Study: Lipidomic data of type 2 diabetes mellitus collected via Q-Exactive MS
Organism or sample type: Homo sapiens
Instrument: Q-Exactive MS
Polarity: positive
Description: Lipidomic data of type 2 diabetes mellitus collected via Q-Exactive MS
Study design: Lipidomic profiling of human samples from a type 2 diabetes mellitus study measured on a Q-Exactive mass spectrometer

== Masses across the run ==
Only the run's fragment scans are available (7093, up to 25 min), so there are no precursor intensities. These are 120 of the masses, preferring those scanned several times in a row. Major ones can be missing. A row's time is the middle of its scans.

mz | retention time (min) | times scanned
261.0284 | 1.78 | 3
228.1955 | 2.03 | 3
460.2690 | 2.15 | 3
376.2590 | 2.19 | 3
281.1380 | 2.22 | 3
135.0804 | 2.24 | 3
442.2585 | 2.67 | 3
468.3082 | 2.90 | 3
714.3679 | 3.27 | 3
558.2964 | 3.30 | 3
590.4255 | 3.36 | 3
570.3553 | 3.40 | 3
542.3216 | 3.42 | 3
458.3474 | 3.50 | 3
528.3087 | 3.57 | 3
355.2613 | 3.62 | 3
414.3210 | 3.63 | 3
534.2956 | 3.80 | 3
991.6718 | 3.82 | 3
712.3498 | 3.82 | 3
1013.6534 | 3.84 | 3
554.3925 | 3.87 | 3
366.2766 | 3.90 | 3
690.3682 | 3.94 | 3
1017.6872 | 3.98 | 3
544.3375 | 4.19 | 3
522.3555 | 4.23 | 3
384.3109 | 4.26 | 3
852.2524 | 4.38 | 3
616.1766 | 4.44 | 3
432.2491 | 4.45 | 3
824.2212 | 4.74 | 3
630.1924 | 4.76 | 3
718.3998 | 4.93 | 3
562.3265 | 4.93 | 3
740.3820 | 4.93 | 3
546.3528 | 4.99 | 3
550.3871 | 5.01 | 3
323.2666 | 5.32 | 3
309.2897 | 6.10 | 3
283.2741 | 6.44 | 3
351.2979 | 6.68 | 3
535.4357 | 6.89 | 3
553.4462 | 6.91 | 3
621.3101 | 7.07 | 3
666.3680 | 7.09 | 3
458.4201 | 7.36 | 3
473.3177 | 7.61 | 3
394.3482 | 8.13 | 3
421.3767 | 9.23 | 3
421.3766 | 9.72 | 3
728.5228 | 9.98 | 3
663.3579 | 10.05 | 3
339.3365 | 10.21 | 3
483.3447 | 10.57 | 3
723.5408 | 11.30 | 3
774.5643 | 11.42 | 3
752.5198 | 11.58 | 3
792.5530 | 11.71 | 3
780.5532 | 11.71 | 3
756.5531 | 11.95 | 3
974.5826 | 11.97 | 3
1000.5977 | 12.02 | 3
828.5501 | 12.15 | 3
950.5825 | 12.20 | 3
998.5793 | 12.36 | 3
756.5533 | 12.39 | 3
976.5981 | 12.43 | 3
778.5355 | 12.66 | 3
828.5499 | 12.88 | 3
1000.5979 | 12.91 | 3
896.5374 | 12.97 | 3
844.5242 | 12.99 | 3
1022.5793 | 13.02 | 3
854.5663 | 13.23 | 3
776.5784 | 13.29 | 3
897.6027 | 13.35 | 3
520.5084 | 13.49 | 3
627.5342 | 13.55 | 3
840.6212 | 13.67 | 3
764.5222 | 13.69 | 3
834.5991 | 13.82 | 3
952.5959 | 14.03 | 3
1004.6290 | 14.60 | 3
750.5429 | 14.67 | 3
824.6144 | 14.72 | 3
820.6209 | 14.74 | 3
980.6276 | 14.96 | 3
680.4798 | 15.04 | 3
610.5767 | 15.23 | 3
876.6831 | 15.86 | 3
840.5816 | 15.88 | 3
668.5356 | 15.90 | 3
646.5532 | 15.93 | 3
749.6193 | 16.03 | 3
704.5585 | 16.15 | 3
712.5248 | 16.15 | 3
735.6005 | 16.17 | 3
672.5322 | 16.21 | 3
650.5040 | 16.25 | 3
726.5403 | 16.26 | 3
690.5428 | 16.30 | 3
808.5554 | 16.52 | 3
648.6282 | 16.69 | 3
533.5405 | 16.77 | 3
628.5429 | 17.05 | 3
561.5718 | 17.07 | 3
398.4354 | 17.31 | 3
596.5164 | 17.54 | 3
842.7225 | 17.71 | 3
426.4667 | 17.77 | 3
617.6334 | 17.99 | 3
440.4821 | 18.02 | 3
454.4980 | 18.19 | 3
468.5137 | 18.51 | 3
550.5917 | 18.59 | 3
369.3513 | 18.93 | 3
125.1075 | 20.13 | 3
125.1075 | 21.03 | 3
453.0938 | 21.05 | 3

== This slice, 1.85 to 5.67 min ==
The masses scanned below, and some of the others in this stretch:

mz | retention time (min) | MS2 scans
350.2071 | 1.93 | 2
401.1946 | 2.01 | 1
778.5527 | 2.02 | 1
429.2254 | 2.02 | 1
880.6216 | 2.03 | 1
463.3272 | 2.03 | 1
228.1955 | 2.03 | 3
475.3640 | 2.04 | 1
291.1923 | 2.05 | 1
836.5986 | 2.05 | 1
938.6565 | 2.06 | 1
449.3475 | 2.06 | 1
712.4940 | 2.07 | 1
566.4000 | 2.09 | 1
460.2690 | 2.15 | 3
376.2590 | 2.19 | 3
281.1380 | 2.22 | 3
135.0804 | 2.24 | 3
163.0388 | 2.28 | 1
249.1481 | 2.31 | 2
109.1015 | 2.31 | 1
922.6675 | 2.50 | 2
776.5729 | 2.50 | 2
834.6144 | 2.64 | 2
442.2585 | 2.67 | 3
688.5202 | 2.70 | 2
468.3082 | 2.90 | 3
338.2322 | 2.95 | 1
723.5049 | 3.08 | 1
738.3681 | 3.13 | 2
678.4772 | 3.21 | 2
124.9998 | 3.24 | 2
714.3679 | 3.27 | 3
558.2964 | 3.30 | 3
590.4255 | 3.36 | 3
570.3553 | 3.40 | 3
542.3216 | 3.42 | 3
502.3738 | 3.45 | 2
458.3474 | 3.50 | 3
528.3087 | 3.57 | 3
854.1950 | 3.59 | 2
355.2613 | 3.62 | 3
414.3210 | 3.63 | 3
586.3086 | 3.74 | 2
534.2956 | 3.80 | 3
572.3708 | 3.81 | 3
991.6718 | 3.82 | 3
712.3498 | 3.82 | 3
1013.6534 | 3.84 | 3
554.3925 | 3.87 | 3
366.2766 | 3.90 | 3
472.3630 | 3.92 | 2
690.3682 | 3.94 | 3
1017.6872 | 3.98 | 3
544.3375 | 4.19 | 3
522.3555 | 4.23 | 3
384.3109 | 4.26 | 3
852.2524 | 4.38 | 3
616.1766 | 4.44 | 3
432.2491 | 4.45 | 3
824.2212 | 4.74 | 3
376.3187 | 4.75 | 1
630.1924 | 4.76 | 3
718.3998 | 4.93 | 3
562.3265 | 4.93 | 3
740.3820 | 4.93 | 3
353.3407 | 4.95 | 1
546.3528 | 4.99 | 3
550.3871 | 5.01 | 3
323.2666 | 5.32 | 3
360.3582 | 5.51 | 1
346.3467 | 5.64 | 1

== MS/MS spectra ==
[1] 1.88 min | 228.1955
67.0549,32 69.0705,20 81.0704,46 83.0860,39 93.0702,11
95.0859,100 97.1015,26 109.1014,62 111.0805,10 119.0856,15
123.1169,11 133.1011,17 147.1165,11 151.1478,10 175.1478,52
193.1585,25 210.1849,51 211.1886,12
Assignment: Ion formula C13H26NO2+; adduct and structure open. Class: Fatty Acyls.
Assigned peaks:
- 67.0549 C5H7+
- 69.0705 C5H9+
- 81.0704 C6H9+
- 83.0860 C6H11+
- 93.0702 C7H9+
- 95.0859 C7H11+
- 97.1015 C7H13+
- 109.1014 C8H13+
- 111.0805 C7H11O+
- 119.0856 C9H11+
- 123.1169 C9H15+
- 133.1011 C10H13+
- 147.1165 C11H15+
- 151.1478 C11H19+ loss of C2H7NO2
- 175.1478 C13H19+ loss of 2 H2O + NH3
- 193.1585 C13H21O+ loss of H2O + NH3
- 210.1849 C13H24NO+ loss of H2O

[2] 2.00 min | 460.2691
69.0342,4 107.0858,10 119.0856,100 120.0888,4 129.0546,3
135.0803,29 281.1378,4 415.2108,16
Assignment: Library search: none. No confident formula. Small ions: 119.0856 C9H11+, 107.0858 C8H11+.

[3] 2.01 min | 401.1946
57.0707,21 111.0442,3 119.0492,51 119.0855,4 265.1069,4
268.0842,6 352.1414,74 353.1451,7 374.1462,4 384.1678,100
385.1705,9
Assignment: Reads as metal adduct ion.

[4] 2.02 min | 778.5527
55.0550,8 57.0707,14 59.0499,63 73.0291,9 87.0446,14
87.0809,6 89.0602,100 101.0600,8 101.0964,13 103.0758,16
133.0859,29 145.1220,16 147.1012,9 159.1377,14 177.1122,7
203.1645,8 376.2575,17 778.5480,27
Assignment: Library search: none. No confident formula. Small ions: 133.0859 C6H13O3+, 103.0758 C5H11O2+, 101.0964 C6H13O+, 101.0600 C5H9O2+, 89.0602 C4H9O2+, 87.0809 C5H11O+, 87.0446 C4H7O2+, 73.0291 C3H5O2+.

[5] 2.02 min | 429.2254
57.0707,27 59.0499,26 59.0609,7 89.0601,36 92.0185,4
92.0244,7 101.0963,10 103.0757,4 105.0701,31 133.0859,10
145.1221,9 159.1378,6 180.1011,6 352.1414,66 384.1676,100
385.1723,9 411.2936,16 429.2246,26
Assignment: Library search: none. No confident formula. Small ions: 133.0859 C6H13O3+, 105.0701 C8H9+, 101.0963 C6H13O+, 92.0244 C4H2N3+, 89.0601 C4H9O2+, 59.0609 C2H7N2+.

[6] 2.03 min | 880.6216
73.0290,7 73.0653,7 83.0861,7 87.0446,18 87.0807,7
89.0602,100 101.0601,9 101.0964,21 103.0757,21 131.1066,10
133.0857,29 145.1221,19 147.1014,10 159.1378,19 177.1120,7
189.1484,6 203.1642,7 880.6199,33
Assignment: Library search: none. No confident formula. Small ions: 131.1066 C7H15O2+, 103.0757 C5H11O2+, 101.0964 C6H13O+, 101.0601 C5H9O2+, 89.0602 C4H9O2+, 87.0807 C5H11O+, 87.0446 C4H7O2+, 83.0861 C6H11+, 73.0653 C4H9O+, 73.0290 C3H5O2+.

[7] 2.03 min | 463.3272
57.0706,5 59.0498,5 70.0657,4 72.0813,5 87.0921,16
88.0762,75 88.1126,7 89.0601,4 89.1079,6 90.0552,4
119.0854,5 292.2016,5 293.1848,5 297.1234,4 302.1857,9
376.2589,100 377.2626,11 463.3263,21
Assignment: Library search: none. No confident formula. Small ions: 119.0854 C9H11+, 89.1079 C4H13N2+, 88.1126 C5H14N+, 88.0762 C4H10NO+, 87.0921 C4H11N2+, 72.0813 C4H10N+.

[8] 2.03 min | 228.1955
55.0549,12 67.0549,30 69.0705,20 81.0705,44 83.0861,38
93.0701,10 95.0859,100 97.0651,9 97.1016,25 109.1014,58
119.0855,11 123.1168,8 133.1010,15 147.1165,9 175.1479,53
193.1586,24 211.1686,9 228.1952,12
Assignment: Ion formula C13H26NO2+; adduct and structure open. Class: Fatty Acyls.
Assigned peaks:
- 55.0549 C4H7+
- 67.0549 C5H7+
- 69.0705 C5H9+
- 81.0705 C6H9+
- 83.0861 C6H11+
- 93.0701 C7H9+
- 95.0859 C7H11+
- 97.0651 C6H9O+
- 97.1016 C7H13+
- 109.1014 C8H13+
- 119.0855 C9H11+
- 123.1168 C9H15+
- 133.1010 C10H13+
- 147.1165 C11H15+
- 175.1479 C13H19+ loss of 2 H2O + NH3
- 193.1586 C13H21O+ loss of H2O + NH3
- 228.1952 C13H26NO2+ precursor

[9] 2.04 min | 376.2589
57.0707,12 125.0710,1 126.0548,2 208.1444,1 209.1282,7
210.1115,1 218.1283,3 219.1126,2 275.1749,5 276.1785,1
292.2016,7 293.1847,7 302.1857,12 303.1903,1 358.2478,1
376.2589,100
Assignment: Likely CC(C)(C)C(=O)Nc1cc(NC(=O)C(C)(C)C)cc(NC(=O)C(C)(C)C)c1 (C21H33N3O3, [M+H]+).

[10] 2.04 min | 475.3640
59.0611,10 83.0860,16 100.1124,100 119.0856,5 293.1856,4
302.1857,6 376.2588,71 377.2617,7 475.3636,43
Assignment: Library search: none. No confident formula. Small ions: 100.1124 C6H14N+, 83.0860 C6H11+.

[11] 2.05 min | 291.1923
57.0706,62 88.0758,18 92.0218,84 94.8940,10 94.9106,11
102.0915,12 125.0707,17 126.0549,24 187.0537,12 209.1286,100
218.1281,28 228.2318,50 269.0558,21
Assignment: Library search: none. No confident formula. Small ions: 102.0915 C5H12NO+, 88.0758 C4H10NO+.

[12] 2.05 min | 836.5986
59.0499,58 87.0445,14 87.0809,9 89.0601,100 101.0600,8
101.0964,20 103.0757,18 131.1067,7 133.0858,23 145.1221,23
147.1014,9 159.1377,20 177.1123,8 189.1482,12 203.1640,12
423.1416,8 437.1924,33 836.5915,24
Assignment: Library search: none. No confident formula. Small ions: 133.0858 C6H13O3+, 131.1067 C7H15O2+, 103.0757 C5H11O2+, 101.0964 C6H13O+, 101.0600 C5H9O2+, 89.0601 C4H9O2+, 87.0809 C5H11O+, 87.0445 C4H7O2+.

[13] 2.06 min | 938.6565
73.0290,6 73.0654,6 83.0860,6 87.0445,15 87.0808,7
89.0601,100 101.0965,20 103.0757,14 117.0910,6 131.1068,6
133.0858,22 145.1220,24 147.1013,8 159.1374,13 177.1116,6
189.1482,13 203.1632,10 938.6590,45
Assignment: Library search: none. No confident formula. Small ions: 131.1068 C7H15O2+, 117.0910 C6H13O2+, 103.0757 C5H11O2+, 101.0965 C6H13O+, 89.0601 C4H9O2+, 87.0808 C5H11O+, 87.0445 C4H7O2+, 83.0860 C6H11+, 73.0654 C4H9O+, 73.0290 C3H5O2+.

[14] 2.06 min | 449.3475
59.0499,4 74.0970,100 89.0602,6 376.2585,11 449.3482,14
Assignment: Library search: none. No confident formula. Small ions: 89.0602 C4H9O2+, 74.0970 C4H12N+.

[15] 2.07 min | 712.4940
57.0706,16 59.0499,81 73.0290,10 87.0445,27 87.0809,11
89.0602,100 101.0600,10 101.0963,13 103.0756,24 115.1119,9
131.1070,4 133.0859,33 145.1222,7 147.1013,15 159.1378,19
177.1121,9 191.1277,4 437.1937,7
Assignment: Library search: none. No confident formula. Small ions: 145.1222 C8H17O2+, 133.0859 C6H13O3+, 115.1119 C7H15O+, 103.0756 C5H11O2+, 101.0963 C6H13O+, 101.0600 C5H9O2+, 89.0602 C4H9O2+, 87.0809 C5H11O+, 87.0445 C4H7O2+, 73.0290 C3H5O2+.

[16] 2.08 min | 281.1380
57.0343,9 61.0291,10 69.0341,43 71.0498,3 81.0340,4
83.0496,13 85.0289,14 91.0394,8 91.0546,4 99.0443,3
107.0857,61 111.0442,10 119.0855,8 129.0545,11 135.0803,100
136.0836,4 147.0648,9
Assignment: Ion formula C15H21O5+; adduct and structure open.
Possible structures for C15H22O6 [M+H-H2O]+ (probability):
- Cc1ccc(C2OC(CO)C(O)C(C(O)CO)O2)cc1C (0.27)
- Cc1ccc(C2OCC(O)C(C(O)C(O)CO)O2)cc1C (0.09)
- Cc1ccc(C2OCC(O)C(C(O)C(O)CO)O2)c(C)c1 (0.07)
- not listed (0.57)
Assigned peaks:
- 57.0343 C3H5O+
- 61.0291 C2H5O2+
- 69.0341 C4H5O+
- 81.0340 C5H5O+
- 83.0496 C5H7O+
- 85.0289 C4H5O2+
- 91.0394 C3H7O3+
- 107.0857 C8H11+
- 111.0442 C6H7O2+
- 119.0855 C9H11+
- 129.0545 C6H9O3+
- 135.0803 C9H11O+
- 147.0648 C6H11O4+

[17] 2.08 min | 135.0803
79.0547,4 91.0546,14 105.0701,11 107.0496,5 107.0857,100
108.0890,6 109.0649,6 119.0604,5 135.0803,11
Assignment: Ion formula C9H11O+; adduct and structure open. Class: Benzene and substituted derivatives.
Assigned peaks:
- 79.0547 C6H7+ loss of C3H4O
- 91.0546 C7H7+ loss of C2H4O
- 105.0701 C8H9+ loss of CH2O
- 107.0496 C7H7O+ loss of C2H4
- 107.0857 C8H11+ loss of CO
- 109.0649 C7H9O+ loss of C2H2
- 135.0803 C9H11O+ precursor

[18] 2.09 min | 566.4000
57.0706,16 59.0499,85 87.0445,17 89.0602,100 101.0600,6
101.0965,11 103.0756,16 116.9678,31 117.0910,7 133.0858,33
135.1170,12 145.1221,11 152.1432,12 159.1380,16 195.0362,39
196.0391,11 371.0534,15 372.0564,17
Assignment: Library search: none. No confident formula. Small ions: 159.1380 C9H19O2+, 135.1170 C10H15+, 133.0858 C6H13O3+, 117.0910 C6H13O2+, 103.0756 C5H11O2+, 101.0965 C6H13O+, 101.0600 C5H9O2+, 89.0602 C4H9O2+, 87.0445 C4H7O2+, 57.0706 C4H9+.

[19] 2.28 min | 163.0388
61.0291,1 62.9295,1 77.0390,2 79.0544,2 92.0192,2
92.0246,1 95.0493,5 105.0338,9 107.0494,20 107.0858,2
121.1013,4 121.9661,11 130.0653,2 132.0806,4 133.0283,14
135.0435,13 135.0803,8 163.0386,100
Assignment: Ion formula C9H7O3+; adduct and structure open.
Possible structures for C9H6O3 [M+H]+ (probability):
- 4-Methylphthalic anhydride, Cc1ccc2c(c1)C(=O)OC2=O (0.10)
- not listed (0.90)
Assigned peaks:
- 77.0390 C6H5+ loss of C3H2O3
- 79.0544 C6H7+ loss of C3O3
- 105.0338 C7H5O+ loss of C2H2O2
- 107.0494 C7H7O+ loss of C2O2
- 133.0283 C8H5O2+ loss of CH2O
- 135.0435 C8H7O2+ loss of CO
- 163.0386 C9H7O3+ precursor

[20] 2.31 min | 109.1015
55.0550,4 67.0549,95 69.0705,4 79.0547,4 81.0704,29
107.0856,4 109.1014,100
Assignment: Ion formula C8H13+; adduct and structure open.
Assigned peaks:
- 67.0549 C5H7+ loss of C3H6
- 69.0705 C5H9+ loss of C3H4
- 79.0547 C6H7+ loss of C2H6
- 81.0704 C6H9+ loss of C2H4
- 109.1014 C8H13+ precursor

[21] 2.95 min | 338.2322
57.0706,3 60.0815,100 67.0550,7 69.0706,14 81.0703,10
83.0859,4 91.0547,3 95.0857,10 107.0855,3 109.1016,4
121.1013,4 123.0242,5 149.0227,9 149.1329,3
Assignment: Ion formula C19H32NO4+; adduct and structure open.
Assigned peaks:
- 67.0550 C5H7+
- 69.0706 C5H9+
- 81.0703 C6H9+
- 83.0859 C6H11+
- 95.0857 C7H11+

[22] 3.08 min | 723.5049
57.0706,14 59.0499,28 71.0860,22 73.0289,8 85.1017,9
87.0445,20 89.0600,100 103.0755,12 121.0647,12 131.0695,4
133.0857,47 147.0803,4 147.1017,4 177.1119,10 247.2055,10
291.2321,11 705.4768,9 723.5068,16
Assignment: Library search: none. No confident formula. Small ions: 121.0647 C8H9O+, 103.0755 C5H11O2+, 89.0600 C4H9O2+, 87.0445 C4H7O2+, 85.1017 C6H13+, 73.0289 C3H5O2+, 71.0860 C5H11+.

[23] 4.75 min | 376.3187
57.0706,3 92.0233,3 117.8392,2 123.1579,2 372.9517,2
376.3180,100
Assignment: Ion formula C22H43NNaO2+; adduct and structure open. This ion alone may not settle the call.
Assigned peaks:
- 57.0706 C4H9+
- 376.3180 C22H43NNaO2+ precursor

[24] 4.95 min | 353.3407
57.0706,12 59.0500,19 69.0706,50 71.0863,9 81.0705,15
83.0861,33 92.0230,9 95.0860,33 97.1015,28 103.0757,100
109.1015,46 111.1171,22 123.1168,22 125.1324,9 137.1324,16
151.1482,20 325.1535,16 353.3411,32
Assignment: Ion C23H45O2+, likely [M+H]+ of C23H44O2; structure open.
Assigned peaks:
- 57.0706 C4H9+
- 59.0500 C3H7O+
- 69.0706 C5H9+
- 71.0863 C5H11+
- 81.0705 C6H9+
- 83.0861 C6H11+
- 95.0860 C7H11+
- 97.1015 C7H13+
- 103.0757 C5H11O2+
- 109.1015 C8H13+
- 111.1171 C8H15+
- 123.1168 C9H15+
- 125.1324 C9H17+
- 137.1324 C10H17+
- 151.1482 C11H19+
- 353.3411 C23H45O2+ precursor

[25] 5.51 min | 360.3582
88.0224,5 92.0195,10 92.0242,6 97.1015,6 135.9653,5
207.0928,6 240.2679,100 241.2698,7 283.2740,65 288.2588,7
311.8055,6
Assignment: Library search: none. No confident formula. Small ions: 97.1015 C7H13+, 92.0242 C4H2N3+.

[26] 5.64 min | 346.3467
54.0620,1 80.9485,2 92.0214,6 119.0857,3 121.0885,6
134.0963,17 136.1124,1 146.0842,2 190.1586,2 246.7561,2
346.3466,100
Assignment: Ion formula C24H44N+; adduct and structure open.
Assigned peaks:
- 119.0857 C9H11+
- 121.0885 C8H11N+•
- 134.0963 C9H12N+
- 136.1124 C9H14N+
- 190.1586 C13H20N+
- 346.3466 C24H44N+ precursor

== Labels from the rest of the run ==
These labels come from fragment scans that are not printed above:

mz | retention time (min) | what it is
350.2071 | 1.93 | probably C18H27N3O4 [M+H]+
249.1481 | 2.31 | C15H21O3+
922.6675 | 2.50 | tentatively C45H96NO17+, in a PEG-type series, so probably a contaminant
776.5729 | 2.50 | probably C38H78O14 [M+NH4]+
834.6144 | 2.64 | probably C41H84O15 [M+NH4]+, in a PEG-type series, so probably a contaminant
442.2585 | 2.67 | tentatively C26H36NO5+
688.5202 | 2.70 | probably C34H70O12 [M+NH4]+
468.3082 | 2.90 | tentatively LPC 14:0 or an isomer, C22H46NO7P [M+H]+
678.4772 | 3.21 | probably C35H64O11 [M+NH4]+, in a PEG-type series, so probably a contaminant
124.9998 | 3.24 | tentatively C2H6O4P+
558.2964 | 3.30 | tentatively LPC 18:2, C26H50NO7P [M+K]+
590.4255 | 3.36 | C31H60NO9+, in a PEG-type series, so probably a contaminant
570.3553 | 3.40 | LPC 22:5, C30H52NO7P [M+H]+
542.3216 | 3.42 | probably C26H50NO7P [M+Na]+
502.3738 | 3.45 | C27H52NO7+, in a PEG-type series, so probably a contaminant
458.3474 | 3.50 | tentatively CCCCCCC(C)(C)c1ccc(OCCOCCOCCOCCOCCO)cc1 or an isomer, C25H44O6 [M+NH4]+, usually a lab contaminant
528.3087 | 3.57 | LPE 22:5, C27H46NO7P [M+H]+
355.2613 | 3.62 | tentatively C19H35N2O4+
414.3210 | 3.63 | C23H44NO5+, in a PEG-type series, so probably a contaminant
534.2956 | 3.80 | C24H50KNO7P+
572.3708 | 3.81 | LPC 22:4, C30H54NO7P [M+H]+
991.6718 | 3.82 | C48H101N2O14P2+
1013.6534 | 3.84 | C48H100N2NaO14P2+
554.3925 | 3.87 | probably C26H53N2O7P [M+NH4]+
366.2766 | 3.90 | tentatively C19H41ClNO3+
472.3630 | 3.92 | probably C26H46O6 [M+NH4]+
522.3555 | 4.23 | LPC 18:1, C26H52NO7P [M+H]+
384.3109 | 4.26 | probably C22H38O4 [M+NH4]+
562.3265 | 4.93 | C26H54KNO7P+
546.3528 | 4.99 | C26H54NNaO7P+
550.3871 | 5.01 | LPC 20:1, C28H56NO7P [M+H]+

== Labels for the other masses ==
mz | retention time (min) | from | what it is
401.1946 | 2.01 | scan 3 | probably a metal adduct ion
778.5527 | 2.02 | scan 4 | unlabelled
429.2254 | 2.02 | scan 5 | unlabelled
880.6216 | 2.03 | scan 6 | unlabelled
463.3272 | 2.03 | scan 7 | unlabelled
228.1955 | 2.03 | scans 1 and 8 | C13H26NO2+
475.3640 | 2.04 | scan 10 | unlabelled
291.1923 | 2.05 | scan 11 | unlabelled
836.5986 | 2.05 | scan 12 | unlabelled
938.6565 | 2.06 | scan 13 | unlabelled
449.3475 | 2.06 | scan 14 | unlabelled
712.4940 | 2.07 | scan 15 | unlabelled
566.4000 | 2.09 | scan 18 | unlabelled
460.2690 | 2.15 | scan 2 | unlabelled
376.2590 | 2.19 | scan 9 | likely CC(C)(C)C(=O)Nc1cc(NC(=O)C(C)(C)C)cc(NC(=O)C(C)(C)C)c1, C21H33N3O3 [M+H]+, usually a lab contaminant
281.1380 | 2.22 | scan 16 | C15H21O5+
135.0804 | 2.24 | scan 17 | C9H11O+
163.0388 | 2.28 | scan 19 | C9H7O3+
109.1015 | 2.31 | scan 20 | C8H13+
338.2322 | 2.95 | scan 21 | C19H32NO4+
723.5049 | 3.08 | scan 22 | unlabelled
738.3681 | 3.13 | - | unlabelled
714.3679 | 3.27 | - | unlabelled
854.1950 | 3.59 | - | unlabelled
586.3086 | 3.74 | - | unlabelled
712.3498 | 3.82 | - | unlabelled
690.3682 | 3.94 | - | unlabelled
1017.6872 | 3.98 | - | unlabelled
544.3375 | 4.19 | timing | probably [M+Na]+ of the molecule that gives 522.3555 (LPC 18:1)
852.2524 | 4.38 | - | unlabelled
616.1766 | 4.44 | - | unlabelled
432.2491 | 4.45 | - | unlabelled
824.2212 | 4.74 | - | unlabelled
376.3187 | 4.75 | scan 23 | probably C22H43NNaO2+
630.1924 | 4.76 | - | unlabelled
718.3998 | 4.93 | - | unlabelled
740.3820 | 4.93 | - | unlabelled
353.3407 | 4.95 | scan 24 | probably C23H44O2 [M+H]+
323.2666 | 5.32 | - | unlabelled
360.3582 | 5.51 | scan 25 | unlabelled
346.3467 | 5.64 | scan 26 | C24H44N+

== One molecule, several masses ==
- At 4.23 min, 2 masses probably come from one molecule, LPC 18:1 (C26H52NO7P): 522.3555 [M+H]+ and 544.3375 [M+Na]+.